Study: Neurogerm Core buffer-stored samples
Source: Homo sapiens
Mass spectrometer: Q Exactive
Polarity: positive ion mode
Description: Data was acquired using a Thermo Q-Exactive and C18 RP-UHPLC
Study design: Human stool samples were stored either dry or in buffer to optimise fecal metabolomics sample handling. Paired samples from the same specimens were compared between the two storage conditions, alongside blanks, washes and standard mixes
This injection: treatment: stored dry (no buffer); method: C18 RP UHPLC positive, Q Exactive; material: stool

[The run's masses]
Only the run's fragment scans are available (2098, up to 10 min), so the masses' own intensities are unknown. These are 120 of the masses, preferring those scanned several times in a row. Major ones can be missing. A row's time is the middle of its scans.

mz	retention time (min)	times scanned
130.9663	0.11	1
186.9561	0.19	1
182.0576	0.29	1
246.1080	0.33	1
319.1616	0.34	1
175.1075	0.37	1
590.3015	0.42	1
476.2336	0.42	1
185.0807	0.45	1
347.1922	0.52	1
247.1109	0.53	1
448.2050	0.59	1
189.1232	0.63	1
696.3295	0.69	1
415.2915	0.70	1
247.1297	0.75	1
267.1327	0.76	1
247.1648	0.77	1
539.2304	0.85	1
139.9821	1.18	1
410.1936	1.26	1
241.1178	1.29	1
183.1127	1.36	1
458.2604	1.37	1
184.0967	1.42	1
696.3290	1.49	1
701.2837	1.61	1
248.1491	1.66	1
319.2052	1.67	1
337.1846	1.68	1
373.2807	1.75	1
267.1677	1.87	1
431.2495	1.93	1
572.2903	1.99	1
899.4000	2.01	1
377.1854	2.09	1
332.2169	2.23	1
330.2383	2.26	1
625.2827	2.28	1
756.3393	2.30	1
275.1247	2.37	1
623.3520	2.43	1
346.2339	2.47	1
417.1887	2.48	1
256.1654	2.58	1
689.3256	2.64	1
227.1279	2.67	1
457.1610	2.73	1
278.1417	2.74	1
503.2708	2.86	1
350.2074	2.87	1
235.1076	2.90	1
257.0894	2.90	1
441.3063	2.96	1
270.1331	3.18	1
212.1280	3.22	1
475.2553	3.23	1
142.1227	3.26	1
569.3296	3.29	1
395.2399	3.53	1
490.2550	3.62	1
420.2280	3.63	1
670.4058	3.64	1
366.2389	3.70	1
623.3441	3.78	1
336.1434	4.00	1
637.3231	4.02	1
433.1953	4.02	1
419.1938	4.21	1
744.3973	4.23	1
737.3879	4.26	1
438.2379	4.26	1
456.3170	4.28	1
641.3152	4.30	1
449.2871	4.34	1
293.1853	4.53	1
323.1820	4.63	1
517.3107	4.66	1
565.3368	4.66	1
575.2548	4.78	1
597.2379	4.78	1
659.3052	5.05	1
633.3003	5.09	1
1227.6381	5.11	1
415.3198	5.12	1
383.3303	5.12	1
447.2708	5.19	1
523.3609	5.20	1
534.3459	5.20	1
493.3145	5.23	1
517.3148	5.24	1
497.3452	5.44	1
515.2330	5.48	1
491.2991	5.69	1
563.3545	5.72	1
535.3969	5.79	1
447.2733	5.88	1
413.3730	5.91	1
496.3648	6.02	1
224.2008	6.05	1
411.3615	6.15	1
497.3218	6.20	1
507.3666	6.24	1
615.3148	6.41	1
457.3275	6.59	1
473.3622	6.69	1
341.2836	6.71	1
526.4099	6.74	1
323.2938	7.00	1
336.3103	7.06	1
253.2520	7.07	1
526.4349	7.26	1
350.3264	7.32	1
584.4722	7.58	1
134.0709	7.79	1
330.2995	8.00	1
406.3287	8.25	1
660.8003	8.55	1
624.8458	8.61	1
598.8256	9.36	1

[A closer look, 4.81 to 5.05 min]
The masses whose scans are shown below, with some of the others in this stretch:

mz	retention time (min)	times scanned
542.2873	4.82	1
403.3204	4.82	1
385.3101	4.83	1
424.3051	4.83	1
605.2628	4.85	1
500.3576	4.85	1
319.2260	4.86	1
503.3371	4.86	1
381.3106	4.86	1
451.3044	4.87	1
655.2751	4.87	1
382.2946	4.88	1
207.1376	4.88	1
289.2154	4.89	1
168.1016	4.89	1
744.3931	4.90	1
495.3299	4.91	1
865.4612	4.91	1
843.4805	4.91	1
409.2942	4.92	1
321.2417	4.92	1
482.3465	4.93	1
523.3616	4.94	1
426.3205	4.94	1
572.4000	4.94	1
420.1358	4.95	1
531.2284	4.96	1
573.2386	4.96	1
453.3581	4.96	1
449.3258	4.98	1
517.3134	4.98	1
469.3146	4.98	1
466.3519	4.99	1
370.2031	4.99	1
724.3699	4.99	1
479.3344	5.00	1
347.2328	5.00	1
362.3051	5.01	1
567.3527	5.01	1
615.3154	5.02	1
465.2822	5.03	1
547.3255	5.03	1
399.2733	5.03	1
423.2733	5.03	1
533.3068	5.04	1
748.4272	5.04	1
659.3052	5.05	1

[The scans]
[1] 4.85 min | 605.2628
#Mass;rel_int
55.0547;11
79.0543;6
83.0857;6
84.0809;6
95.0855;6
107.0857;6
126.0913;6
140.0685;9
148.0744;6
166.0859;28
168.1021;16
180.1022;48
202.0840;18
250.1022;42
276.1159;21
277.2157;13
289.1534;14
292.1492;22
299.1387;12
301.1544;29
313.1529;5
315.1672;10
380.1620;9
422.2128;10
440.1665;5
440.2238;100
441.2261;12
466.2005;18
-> Tentatively COc1cc(O)ccc1NC(=O)c1c(-c2ccccc2)c(-c2ccc(F)cc2)n(CCC(O)CC(O)CC(=O)O)c1C(C)C or a related isomer (C34H37FN2O7, [M+H]+).
Peak formulas, by exact mass:
- m/z 55.0547 C4H7+
- m/z 79.0543 C6H7+
- m/z 83.0857 C6H11+
- m/z 84.0809 C5H10N+
- m/z 95.0855 C7H11+
- m/z 126.0913 C7H12NO+
- m/z 166.0859 C9H12NO2+
- m/z 250.1022 C17H13FN+
- m/z 289.1534 C16H21N2O3+
- m/z 292.1492 C20H19FN+

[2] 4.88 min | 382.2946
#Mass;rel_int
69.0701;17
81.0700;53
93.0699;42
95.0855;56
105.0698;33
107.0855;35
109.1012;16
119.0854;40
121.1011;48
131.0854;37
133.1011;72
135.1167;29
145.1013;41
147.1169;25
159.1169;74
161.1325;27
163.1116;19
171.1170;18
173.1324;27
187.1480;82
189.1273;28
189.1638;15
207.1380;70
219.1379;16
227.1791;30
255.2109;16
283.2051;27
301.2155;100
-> Ion C22H40NO4+, likely [M+NH4]+ of C22H36O4; structure open.
Peak formulas, by exact mass:
- m/z 69.0701 C5H9+
- m/z 81.0700 C6H9+
- m/z 93.0699 C7H9+
- m/z 95.0855 C7H11+
- m/z 105.0698 C8H9+
- m/z 107.0855 C8H11+
- m/z 109.1012 C8H13+
- m/z 119.0854 C9H11+
- m/z 121.1011 C9H13+
- m/z 131.0854 C10H11+
- m/z 133.1011 C10H13+
- m/z 135.1167 C10H15+
- m/z 145.1013 C11H13+
- m/z 147.1169 C11H15+
- m/z 159.1169 C12H15+
- m/z 161.1325 C12H17+
- m/z 163.1116 C11H15O+
- m/z 171.1170 C13H15+
- m/z 173.1324 C13H17+
- m/z 187.1480 C14H19+
- m/z 189.1273 C13H17O+
- m/z 189.1638 C14H21+ (loss of C8H19NO4)
- m/z 207.1380 C13H19O2+ (loss of C9H21NO2)
- m/z 255.2109 C19H27+
- m/z 283.2051 C20H27O+
- m/z 301.2155 C20H29O2+

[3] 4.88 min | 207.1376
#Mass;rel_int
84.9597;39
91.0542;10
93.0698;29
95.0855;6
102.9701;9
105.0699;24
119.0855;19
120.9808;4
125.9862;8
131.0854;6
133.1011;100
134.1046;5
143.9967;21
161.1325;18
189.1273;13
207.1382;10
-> Ion formula probably C13H19O2+. This spectrum alone may not be enough to confirm it.
Peak formulas, by exact mass:
- m/z 91.0542 C7H7+ (loss of C6H12O2)
- m/z 93.0698 C7H9+ (loss of C6H10O2)
- m/z 95.0855 C7H11+ (loss of C6H8O2)
- m/z 105.0699 C8H9+ (loss of C5H10O2)
- m/z 119.0855 C9H11+ (loss of C4H8O2)
- m/z 131.0854 C10H11+ (loss of C3H8O2)
- m/z 133.1011 C10H13+ (loss of C3H6O2)
- m/z 161.1325 C12H17+ (loss of CH2O2)
- m/z 189.1273 C13H17O+ (loss of H2O)
- m/z 207.1382 C13H19O2+ (precursor)

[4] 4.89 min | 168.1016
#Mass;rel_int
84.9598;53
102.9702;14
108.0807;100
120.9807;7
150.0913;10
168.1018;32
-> Ion C9H14NO2+, likely [M+H]+ of C9H13NO2; structure open.
Peak formulas, by exact mass:
- m/z 108.0807 C7H10N+ (loss of C2H4O2)
- m/z 150.0913 C9H12NO+ (loss of H2O)
- m/z 168.1018 C9H14NO2+ (precursor)

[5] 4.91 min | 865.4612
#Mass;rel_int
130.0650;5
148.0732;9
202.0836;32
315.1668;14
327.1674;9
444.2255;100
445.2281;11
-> Ion formula probably C50H62N6NaO6+.
Peak formulas, by exact mass:
- m/z 130.0650 C9H8N+
- m/z 148.0732 C7H11NNaO+
- m/z 202.0836 C10H13NNaO2+

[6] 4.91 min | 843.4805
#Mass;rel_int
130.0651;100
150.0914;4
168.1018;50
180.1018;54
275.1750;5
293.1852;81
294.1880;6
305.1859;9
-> Ion formula probably C50H63N6O6+. Likely class: Indoles and derivatives.
Peak formulas, by exact mass:
- m/z 130.0651 C9H8N+
- m/z 150.0914 C9H12NO+
- m/z 168.1018 C9H14NO2+
- m/z 180.1018 C10H14NO2+
- m/z 275.1750 C16H23N2O2+
- m/z 293.1852 C16H25N2O3+
- m/z 305.1859 C17H25N2O3+

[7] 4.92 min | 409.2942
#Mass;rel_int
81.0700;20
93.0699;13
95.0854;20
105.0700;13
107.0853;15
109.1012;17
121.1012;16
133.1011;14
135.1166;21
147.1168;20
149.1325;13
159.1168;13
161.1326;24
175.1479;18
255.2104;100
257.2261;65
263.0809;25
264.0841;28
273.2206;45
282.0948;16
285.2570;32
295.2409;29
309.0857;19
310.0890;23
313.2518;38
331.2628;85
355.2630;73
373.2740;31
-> Ion formula C24H41O5+; adduct and structure open. Likely class: Steroids and steroid derivatives.
Peak formulas, by exact mass:
- m/z 81.0700 C6H9+
- m/z 93.0699 C7H9+
- m/z 95.0854 C7H11+
- m/z 105.0700 C8H9+
- m/z 107.0853 C8H11+
- m/z 109.1012 C8H13+
- m/z 121.1012 C9H13+
- m/z 133.1011 C10H13+
- m/z 135.1166 C10H15+
- m/z 147.1168 C11H15+
- m/z 149.1325 C11H17+
- m/z 159.1168 C12H15+
- m/z 161.1326 C12H17+
- m/z 175.1479 C13H19+
- m/z 257.2261 C19H29+ (loss of C5H12O5)
- m/z 273.2206 C19H29O+ (loss of C5H12O4)
- m/z 285.2570 C21H33+ (loss of C3H8O5)
- m/z 295.2409 C22H31+
- m/z 313.2518 C22H33O+
- m/z 331.2628 C22H35O2+ (loss of C2H6O3)
- m/z 355.2630 C24H35O2+ (loss of 3 H2O)
- m/z 373.2740 C24H37O3+ (loss of 2 H2O)

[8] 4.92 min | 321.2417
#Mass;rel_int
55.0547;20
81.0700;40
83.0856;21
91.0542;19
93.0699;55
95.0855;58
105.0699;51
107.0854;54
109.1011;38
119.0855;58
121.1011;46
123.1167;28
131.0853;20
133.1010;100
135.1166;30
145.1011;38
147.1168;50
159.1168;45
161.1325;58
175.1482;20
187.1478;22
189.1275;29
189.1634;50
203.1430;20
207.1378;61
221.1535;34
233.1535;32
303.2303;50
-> Ion C20H33O3+, likely [M+H]+ of C20H32O3; structure open.
Peak formulas, by exact mass:
- m/z 55.0547 C4H7+
- m/z 81.0700 C6H9+
- m/z 83.0856 C6H11+
- m/z 91.0542 C7H7+
- m/z 93.0699 C7H9+
- m/z 95.0855 C7H11+
- m/z 105.0699 C8H9+
- m/z 107.0854 C8H11+
- m/z 109.1011 C8H13+
- m/z 119.0855 C9H11+
- m/z 121.1011 C9H13+
- m/z 123.1167 C9H15+ (loss of C11H18O3)
- m/z 131.0853 C10H11+ (loss of C10H22O3)
- m/z 133.1010 C10H13+ (loss of C10H20O3)
- m/z 135.1166 C10H15+ (loss of C10H18O3)
- m/z 145.1011 C11H13+ (loss of C9H20O3)
- m/z 147.1168 C11H15+ (loss of C9H18O3)
- m/z 159.1168 C12H15+ (loss of C8H18O3)
- m/z 161.1325 C12H17+ (loss of C8H16O3)
- m/z 175.1482 C13H19+ (loss of C7H14O3)
- m/z 187.1478 C14H19+ (loss of C6H14O3)
- m/z 189.1275 C13H17O+ (loss of C7H16O2)
- m/z 189.1634 C14H21+ (loss of C6H12O3)
- m/z 203.1430 C14H19O+ (loss of C6H14O2)
- m/z 207.1378 C13H19O2+ (loss of C7H14O)
- m/z 221.1535 C14H21O2+ (loss of C6H12O)
- m/z 233.1535 C15H21O2+ (loss of C5H12O)
- m/z 303.2303 C20H31O2+ (loss of H2O)
Ranked candidates for C20H34O4 [M+H-H2O]+:
- 0.15 aphidicolin, CC1(CO)C(O)CCC2(C)C1CCC1CC3CC12CCC3(O)CO
- 0.04 CC1CCC2C(C)(CO)C(O)CCC2(C)C12CCC1(CCOC1)O2
- 0.81 something else

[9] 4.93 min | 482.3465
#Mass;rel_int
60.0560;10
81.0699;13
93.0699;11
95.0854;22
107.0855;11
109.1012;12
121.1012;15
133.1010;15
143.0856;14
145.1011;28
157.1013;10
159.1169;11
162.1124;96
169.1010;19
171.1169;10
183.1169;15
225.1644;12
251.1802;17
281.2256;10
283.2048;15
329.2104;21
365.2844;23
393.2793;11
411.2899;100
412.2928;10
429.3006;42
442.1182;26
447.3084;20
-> Ion formula C27H48NO6+; adduct and structure open. Likely class: Steroids and steroid derivatives.
Peak formulas, by exact mass:
- m/z 81.0699 C6H9+
- m/z 93.0699 C7H9+
- m/z 95.0854 C7H11+
- m/z 107.0855 C8H11+
- m/z 109.1012 C8H13+
- m/z 121.1012 C9H13+
- m/z 133.1010 C10H13+
- m/z 143.0856 C11H11+
- m/z 145.1011 C11H13+
- m/z 157.1013 C12H13+
- m/z 159.1169 C12H15+
- m/z 162.1124 C7H16NO3+
- m/z 169.1010 C13H13+
- m/z 171.1169 C13H15+
- m/z 183.1169 C14H15+
- m/z 225.1644 C17H21+
- m/z 251.1802 C19H23+
- m/z 365.2844 C26H37O+
- m/z 393.2793 C27H37O2+
- m/z 411.2899 C27H39O3+
- m/z 429.3006 C27H41O4+ (loss of 2 H2O + NH3)
- m/z 447.3084 C27H43O5+ (loss of H2O + NH3)

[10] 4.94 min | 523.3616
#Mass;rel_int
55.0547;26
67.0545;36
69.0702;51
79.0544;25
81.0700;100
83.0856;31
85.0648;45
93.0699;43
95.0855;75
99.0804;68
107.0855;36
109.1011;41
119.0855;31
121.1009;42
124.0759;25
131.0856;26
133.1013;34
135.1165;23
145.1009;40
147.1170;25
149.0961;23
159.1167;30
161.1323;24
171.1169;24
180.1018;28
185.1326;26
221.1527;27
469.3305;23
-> Precursor loses 3 H2O to 469.3305. Small ions: 171.1169 C13H15+, 161.1323 C12H17+, 159.1167 C12H15+, 147.1170 C11H15+, 145.1009 C11H13+, 135.1165 C10H15+, 133.1013 C10H13+, 131.0856 C10H11+, 124.0759 C7H10NO+, 121.1009 C9H13+, 119.0855 C9H11+, 109.1011 C8H13+, 107.0855 C8H11+, 95.0855 C7H11+, 93.0699 C7H9+, 83.0856 C6H11+, 81.0700 C6H9+, 79.0544 C6H7+, 69.0702 C5H9+, 67.0545 C5H7+, 55.0547 C4H7+.

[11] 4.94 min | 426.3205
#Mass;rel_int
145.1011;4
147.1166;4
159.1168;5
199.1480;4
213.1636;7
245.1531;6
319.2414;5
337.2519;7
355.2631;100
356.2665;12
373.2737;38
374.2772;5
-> C24H40O5, seen as [M+NH4]+. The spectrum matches cholic acid, CC(CCC(=O)O)C1CCC2C3C(O)CC4CC(O)CCC4(C)C3CC(O)C12C (MSI level 2). Compound class: Lipids and lipid-like molecules > Steroids and steroid derivatives.
Peak formulas, by exact mass:
- m/z 145.1011 C11H13+
- m/z 147.1166 C11H15+
- m/z 159.1168 C12H15+
- m/z 199.1480 C15H19+
- m/z 213.1636 C16H21+
- m/z 337.2519 C24H33O+
- m/z 355.2631 C24H35O2+
- m/z 373.2737 C24H37O3+ (loss of 2 H2O + NH3)

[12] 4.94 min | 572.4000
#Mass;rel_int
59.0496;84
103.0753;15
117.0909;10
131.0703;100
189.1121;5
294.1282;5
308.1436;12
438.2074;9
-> Ion C27H58NO11+, likely [M+NH4]+ of C27H54O11; structure open.
Peak formulas, by exact mass:
- m/z 59.0496 C3H7O+
- m/z 103.0753 C5H11O2+
- m/z 117.0909 C6H13O2+
- m/z 131.0703 C6H11O3+
- m/z 189.1121 C9H17O4+
Ranked candidates for C27H54O11 [M+NH4]+:
- 0.10 CC(O)COC(C)COC(C)COC(C)COC(C)COC(C)COC(C)COC(C)COC(C)C(=O)O (in silico)
- 0.08 CC(O)COC(C)COC(C)COC(C)C(=O)OC(C)COC(C)COC(C)COC(C)COC(C)CO
- 0.07 CC(O)COC(C)COC(C)COC(C)COC(C)COC(C)COC(C)COC(C)COCCC(=O)O
- 0.75 something else

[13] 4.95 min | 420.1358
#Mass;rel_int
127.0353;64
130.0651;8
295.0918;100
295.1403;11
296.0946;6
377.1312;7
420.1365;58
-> Likely Dolutegravir, CC1CCOC2Cn3cc(C(=O)NCc4ccc(F)cc4F)c(=O)c(O)c3C(=O)N12 (C20H19F2N3O5, [M+H]+). Likely class: Pyridines and derivatives.
Peak formulas, by exact mass:
- m/z 130.0651 C9H8N+
- m/z 295.0918 C19H13F2O+ (loss of CH7N3O4)
- m/z 377.1312 C19H19F2N2O4+ (loss of HNCO)
- m/z 420.1365 C20H20F2N3O5+ (precursor)
Ranked candidates for C20H19F2N3O5 [M+H]+:
- 0.86 Dolutegravir, CC1CCOC2Cn3cc(C(=O)NCc4ccc(F)cc4F)c(=O)c(O)c3C(=O)N12
- 0.05 COc1c2n(cc(C(=O)NCc3ccc(F)cc3F)c1=O)CC1OCC(C)N1C2=O
- 0.09 something else

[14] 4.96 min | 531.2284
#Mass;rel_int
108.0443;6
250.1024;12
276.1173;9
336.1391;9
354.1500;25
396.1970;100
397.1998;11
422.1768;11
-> Ion formula probably C31H32FN2O5+.
Peak formulas, by exact mass:
- m/z 108.0443 C6H6NO+
- m/z 250.1024 C17H13FN+
- m/z 276.1173 C19H15FN+

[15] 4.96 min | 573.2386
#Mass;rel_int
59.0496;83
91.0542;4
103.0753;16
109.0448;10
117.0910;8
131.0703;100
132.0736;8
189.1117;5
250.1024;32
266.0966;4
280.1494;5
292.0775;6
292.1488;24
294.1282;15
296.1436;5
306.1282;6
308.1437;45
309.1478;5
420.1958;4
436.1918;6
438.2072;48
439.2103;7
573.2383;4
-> Ion formula probably C33H34FN2O6+.
Peak formulas, by exact mass:
- m/z 59.0496 C3H7O+
- m/z 91.0542 C7H7+
- m/z 103.0753 C5H11O2+
- m/z 109.0448 C7H6F+
- m/z 117.0910 C6H13O2+
- m/z 131.0703 C6H11O3+
- m/z 189.1117 C9H17O4+
- m/z 250.1024 C17H13FN+
- m/z 280.1494 C19H19FN+
- m/z 292.0775 C18H11FNO2+
- m/z 292.1488 C20H19FN+
- m/z 573.2383 C33H34FN2O6+ (precursor)

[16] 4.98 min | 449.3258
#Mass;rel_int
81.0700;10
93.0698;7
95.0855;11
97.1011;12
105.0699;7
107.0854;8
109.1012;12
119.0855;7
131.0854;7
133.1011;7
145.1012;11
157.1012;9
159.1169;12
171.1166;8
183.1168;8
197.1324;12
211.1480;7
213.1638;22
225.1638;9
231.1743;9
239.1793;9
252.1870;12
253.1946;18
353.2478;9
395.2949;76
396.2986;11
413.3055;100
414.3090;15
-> Ion formula C27H45O5+; adduct and structure open. Likely class: Steroids and steroid derivatives.
Peak formulas, by exact mass:
- m/z 81.0700 C6H9+
- m/z 93.0698 C7H9+
- m/z 95.0855 C7H11+
- m/z 97.1011 C7H13+
- m/z 105.0699 C8H9+
- m/z 107.0854 C8H11+
- m/z 109.1012 C8H13+
- m/z 119.0855 C9H11+
- m/z 131.0854 C10H11+
- m/z 133.1011 C10H13+
- m/z 145.1012 C11H13+
- m/z 157.1012 C12H13+
- m/z 159.1169 C12H15+
- m/z 171.1166 C13H15+
- m/z 183.1168 C14H15+
- m/z 197.1324 C15H17+
- m/z 211.1480 C16H19+
- m/z 213.1638 C16H21+
- m/z 225.1638 C17H21+
- m/z 231.1743 C16H23O+
- m/z 239.1793 C18H23+
- m/z 353.2478 C24H33O2+
- m/z 395.2949 C27H39O2+ (loss of 3 H2O)
- m/z 413.3055 C27H41O3+ (loss of 2 H2O)

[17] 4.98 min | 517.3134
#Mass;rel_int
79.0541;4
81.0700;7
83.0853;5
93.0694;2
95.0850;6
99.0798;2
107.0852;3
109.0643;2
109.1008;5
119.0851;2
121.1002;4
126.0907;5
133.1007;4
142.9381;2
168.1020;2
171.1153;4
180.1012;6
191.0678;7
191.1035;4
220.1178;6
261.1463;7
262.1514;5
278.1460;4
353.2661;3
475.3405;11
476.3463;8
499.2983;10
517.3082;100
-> Small ions: 133.1007 C10H13+, 119.0851 C9H11+, 109.1008 C8H13+, 107.0852 C8H11+, 95.0850 C7H11+, 93.0694 C7H9+, 83.0853 C6H11+, 81.0700 C6H9+, 79.0541 C6H7+.

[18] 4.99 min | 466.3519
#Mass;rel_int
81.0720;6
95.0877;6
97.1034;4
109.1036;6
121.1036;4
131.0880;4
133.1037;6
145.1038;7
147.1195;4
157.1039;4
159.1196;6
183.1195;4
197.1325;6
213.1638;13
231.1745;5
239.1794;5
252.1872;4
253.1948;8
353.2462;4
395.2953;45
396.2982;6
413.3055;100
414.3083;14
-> Ion formula C27H48NO5+; adduct and structure open.
Peak formulas, by exact mass:
- m/z 197.1325 C15H17+
- m/z 213.1638 C16H21+
- m/z 231.1745 C16H23O+
- m/z 239.1794 C18H23+
- m/z 253.1948 C19H25+
- m/z 353.2462 C24H33O2+
- m/z 395.2953 C27H39O2+
- m/z 413.3055 C27H41O3+ (loss of 2 H2O + NH3)

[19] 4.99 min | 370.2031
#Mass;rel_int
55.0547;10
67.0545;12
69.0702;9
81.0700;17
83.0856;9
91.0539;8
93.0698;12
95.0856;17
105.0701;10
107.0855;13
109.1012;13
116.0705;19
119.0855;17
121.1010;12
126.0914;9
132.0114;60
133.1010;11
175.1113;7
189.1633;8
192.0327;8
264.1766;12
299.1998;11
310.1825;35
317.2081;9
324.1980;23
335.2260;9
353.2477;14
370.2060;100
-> Ion C19H32NO4S+, likely [M+H]+ of C19H31NO4S; structure open. Likely class: Carboxylic acids and derivatives.
Peak formulas, by exact mass:
- m/z 55.0547 C4H7+
- m/z 67.0545 C5H7+
- m/z 69.0702 C5H9+
- m/z 81.0700 C6H9+
- m/z 83.0856 C6H11+
- m/z 91.0539 C7H7+
- m/z 93.0698 C7H9+
- m/z 95.0856 C7H11+
- m/z 105.0701 C8H9+
- m/z 107.0855 C8H11+
- m/z 109.1012 C8H13+
- m/z 116.0705 C5H10NO2+
- m/z 119.0855 C9H11+
- m/z 121.1010 C9H13+
- m/z 126.0914 C7H12NO+
- m/z 132.0114 C4H6NO2S+
- m/z 133.1010 C10H13+
- m/z 175.1113 C12H15O+ (loss of C7H17NO3S)
- m/z 189.1633 C14H21+ (loss of C5H11NO4S)
- m/z 192.0327 C6H10NO4S+ (loss of C13H22)
- m/z 264.1766 C16H26NS+ (loss of C3H6O4)
- m/z 310.1825 C17H28NO2S+ (loss of C2H4O2)
- m/z 324.1980 C18H30NO2S+ (loss of CH2O2)
- m/z 370.2060 C19H32NO4S+ (precursor)

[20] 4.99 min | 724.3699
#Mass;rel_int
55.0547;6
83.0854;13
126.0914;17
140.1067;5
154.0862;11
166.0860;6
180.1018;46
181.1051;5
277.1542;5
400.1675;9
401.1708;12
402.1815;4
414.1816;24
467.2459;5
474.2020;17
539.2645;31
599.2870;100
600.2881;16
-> Ion formula probably C41H50N5O7+.
Peak formulas, by exact mass:
- m/z 55.0547 C4H7+
- m/z 83.0854 C6H11+
- m/z 126.0914 C7H12NO+
- m/z 140.1067 C8H14NO+
- m/z 154.0862 C8H12NO2+
- m/z 166.0860 C9H12NO2+
- m/z 180.1018 C10H14NO2+
- m/z 277.1542 C15H21N2O3+
- m/z 401.1708 C21H25N2O6+
- m/z 402.1815 C24H24N3O3+
- m/z 414.1816 C25H24N3O3+
- m/z 474.2020 C27H28N3O5+
- m/z 539.2645 C32H35N4O4+ (loss of C9H15NO3)

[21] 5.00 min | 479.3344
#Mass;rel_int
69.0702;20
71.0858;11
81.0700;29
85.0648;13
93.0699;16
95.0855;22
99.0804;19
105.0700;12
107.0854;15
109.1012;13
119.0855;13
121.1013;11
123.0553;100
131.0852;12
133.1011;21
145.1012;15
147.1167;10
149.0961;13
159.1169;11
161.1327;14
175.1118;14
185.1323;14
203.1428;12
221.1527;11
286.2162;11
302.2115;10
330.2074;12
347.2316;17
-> Ion formula C28H47O6+; adduct and structure open. A better scan would help confirm this.
Peak formulas, by exact mass:
- m/z 69.0702 C5H9+
- m/z 71.0858 C5H11+
- m/z 81.0700 C6H9+
- m/z 85.0648 C5H9O+
- m/z 93.0699 C7H9+
- m/z 95.0855 C7H11+
- m/z 99.0804 C6H11O+
- m/z 105.0700 C8H9+
- m/z 107.0854 C8H11+
- m/z 109.1012 C8H13+
- m/z 119.0855 C9H11+
- m/z 121.1013 C9H13+
- m/z 131.0852 C10H11+
- m/z 133.1011 C10H13+
- m/z 145.1012 C11H13+
- m/z 147.1167 C11H15+
- m/z 149.0961 C10H13O+
- m/z 159.1169 C12H15+
- m/z 161.1327 C12H17+
- m/z 175.1118 C12H15O+
- m/z 185.1323 C14H17+
- m/z 203.1428 C14H19O+
- m/z 221.1527 C14H21O2+

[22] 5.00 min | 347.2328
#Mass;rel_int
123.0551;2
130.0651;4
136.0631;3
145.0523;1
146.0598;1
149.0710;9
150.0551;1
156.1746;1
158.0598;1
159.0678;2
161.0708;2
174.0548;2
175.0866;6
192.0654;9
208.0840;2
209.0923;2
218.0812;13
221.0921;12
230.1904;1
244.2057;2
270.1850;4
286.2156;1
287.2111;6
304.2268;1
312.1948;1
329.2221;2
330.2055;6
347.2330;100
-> Ion formula C20H31N2O3+; adduct and structure open.
Peak formulas, by exact mass:
- m/z 123.0551 C6H7N2O+
- m/z 130.0651 C9H8N+
- m/z 136.0631 C7H8N2O+•
- m/z 146.0598 C9H8NO+
- m/z 149.0710 C8H9N2O+ (loss of C12H22O2)
- m/z 150.0551 C8H8NO2+ (loss of C12H23NO)
- m/z 156.1746 C10H22N+ (loss of C10H9NO3)
- m/z 158.0598 C10H8NO+ (loss of C10H23NO2)
- m/z 159.0678 C10H9NO+•
- m/z 161.0708 C9H9N2O+ (loss of C11H22O2)
- m/z 174.0548 C10H8NO2+ (loss of C10H23NO)
- m/z 175.0866 C10H11N2O+ (loss of C10H20O2)
- m/z 192.0654 C10H10NO3+ (loss of C10H21N)
- m/z 208.0840 C10H12N2O3+•
- m/z 209.0923 C10H13N2O3+ (loss of C10H18)
- m/z 218.0812 C12H12NO3+ (loss of C8H19N)
- m/z 221.0921 C11H13N2O3+ (loss of C9H18)
- m/z 230.1904 C16H24N+ (loss of C4H7NO3)
- m/z 244.2057 C17H26N+ (loss of C3H5NO3)
- m/z 270.1850 C18H24NO+ (loss of C2H7NO2)
- m/z 286.2156 C19H28NO+ (loss of CH3NO2)
- m/z 287.2111 C18H27N2O+ (loss of C2H4O2)
- m/z 304.2268 C19H30NO2+ (loss of HNCO)
- m/z 312.1948 C20H26NO2+ (loss of H2O + NH3)
- m/z 329.2221 C20H29N2O2+ (loss of H2O)
- m/z 330.2055 C20H28NO3+ (loss of NH3)
- m/z 347.2330 C20H31N2O3+ (precursor)

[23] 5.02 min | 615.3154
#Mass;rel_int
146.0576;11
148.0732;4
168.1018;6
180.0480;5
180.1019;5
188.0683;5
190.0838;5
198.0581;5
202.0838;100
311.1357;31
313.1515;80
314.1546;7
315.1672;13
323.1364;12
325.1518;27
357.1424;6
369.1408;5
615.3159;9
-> Likely Urobilinogen, CCC1=C(C)C(Cc2[nH]c(Cc3[nH]c(CC4NC(=O)C(C)=C4CC)c(C)c3CCC(=O)O)c(CCC(=O)O)c2C)NC1=O (C33H44N4O6, [M+Na]+).
Peak formulas, by exact mass:
- m/z 146.0576 C7H9NNaO+
- m/z 148.0732 C7H11NNaO+
- m/z 168.1018 C9H14NO2+
- m/z 180.1019 C10H14NO2+
- m/z 188.0683 C9H11NNaO2+
- m/z 190.0838 C9H13NNaO2+
- m/z 202.0838 C10H13NNaO2+
- m/z 369.1408 C18H22N2NaO5+
- m/z 615.3159 C33H44N4NaO6+ (precursor)
Ranked candidates for C33H44N4O6 [M+Na]+:
- 0.71 Urobilinogen, CCC1=C(C)C(Cc2[nH]c(Cc3[nH]c(CC4NC(=O)C(C)=C4CC)c(C)c3CCC(=O)O)c(CCC(=O)O)c2C)NC1=O
- 0.08 CCC1=C(C)C(Cc2[nH]c(Cc3[nH]c(CC4NC(=O)C(CC)=C4C)c(C)c3CCC(=O)O)c(CCC(=O)O)c2C)NC1=O
- 0.21 something else

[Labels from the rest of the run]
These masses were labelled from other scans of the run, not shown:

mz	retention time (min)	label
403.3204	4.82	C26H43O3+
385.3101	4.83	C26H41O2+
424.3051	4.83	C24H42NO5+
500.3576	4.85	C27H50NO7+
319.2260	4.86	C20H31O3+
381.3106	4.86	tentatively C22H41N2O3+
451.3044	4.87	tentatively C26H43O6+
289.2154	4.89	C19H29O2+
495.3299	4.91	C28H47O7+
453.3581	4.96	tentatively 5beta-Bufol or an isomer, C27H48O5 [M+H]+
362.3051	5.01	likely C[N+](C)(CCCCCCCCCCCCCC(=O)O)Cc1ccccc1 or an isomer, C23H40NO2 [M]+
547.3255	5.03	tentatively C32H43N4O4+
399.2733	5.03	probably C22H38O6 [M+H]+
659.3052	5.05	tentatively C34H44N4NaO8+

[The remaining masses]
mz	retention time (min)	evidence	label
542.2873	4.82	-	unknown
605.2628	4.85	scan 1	tentatively COc1cc(O)ccc1NC(=O)c1c(-c2ccccc2)c(-c2ccc(F)cc2)n(CCC(O)CC(O)CC(=O)O)c1C(C)C or an isomer, C34H37FN2O7 [M+H]+
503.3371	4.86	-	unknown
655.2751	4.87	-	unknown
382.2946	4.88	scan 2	probably C22H36O4 [M+NH4]+
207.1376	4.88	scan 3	tentatively C13H19O2+
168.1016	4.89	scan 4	probably C9H13NO2 [M+H]+
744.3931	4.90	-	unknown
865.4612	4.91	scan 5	tentatively C50H62N6NaO6+
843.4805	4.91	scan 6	tentatively C50H63N6O6+
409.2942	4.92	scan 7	C24H41O5+
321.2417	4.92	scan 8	probably C20H32O3 [M+H]+
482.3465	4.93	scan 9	C27H48NO6+
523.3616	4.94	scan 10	unknown
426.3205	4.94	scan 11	putatively cholic acid, C24H40O5 [M+NH4]+
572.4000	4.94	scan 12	probably C27H54O11 [M+NH4]+
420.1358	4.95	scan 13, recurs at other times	likely Dolutegravir, C20H19F2N3O5 [M+H]+ (perhaps background, or a peak's tail)
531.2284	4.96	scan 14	tentatively C31H32FN2O5+
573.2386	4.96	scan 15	tentatively C33H34FN2O6+
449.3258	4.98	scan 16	C27H45O5+
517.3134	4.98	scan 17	unknown
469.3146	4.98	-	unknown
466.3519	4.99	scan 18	C27H48NO5+
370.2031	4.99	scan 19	probably C19H31NO4S [M+H]+
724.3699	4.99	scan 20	tentatively C41H50N5O7+
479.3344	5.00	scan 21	probably C28H47O6+
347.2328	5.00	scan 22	C20H31N2O3+
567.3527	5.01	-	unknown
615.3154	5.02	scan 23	likely Urobilinogen, C33H44N4O6 [M+Na]+
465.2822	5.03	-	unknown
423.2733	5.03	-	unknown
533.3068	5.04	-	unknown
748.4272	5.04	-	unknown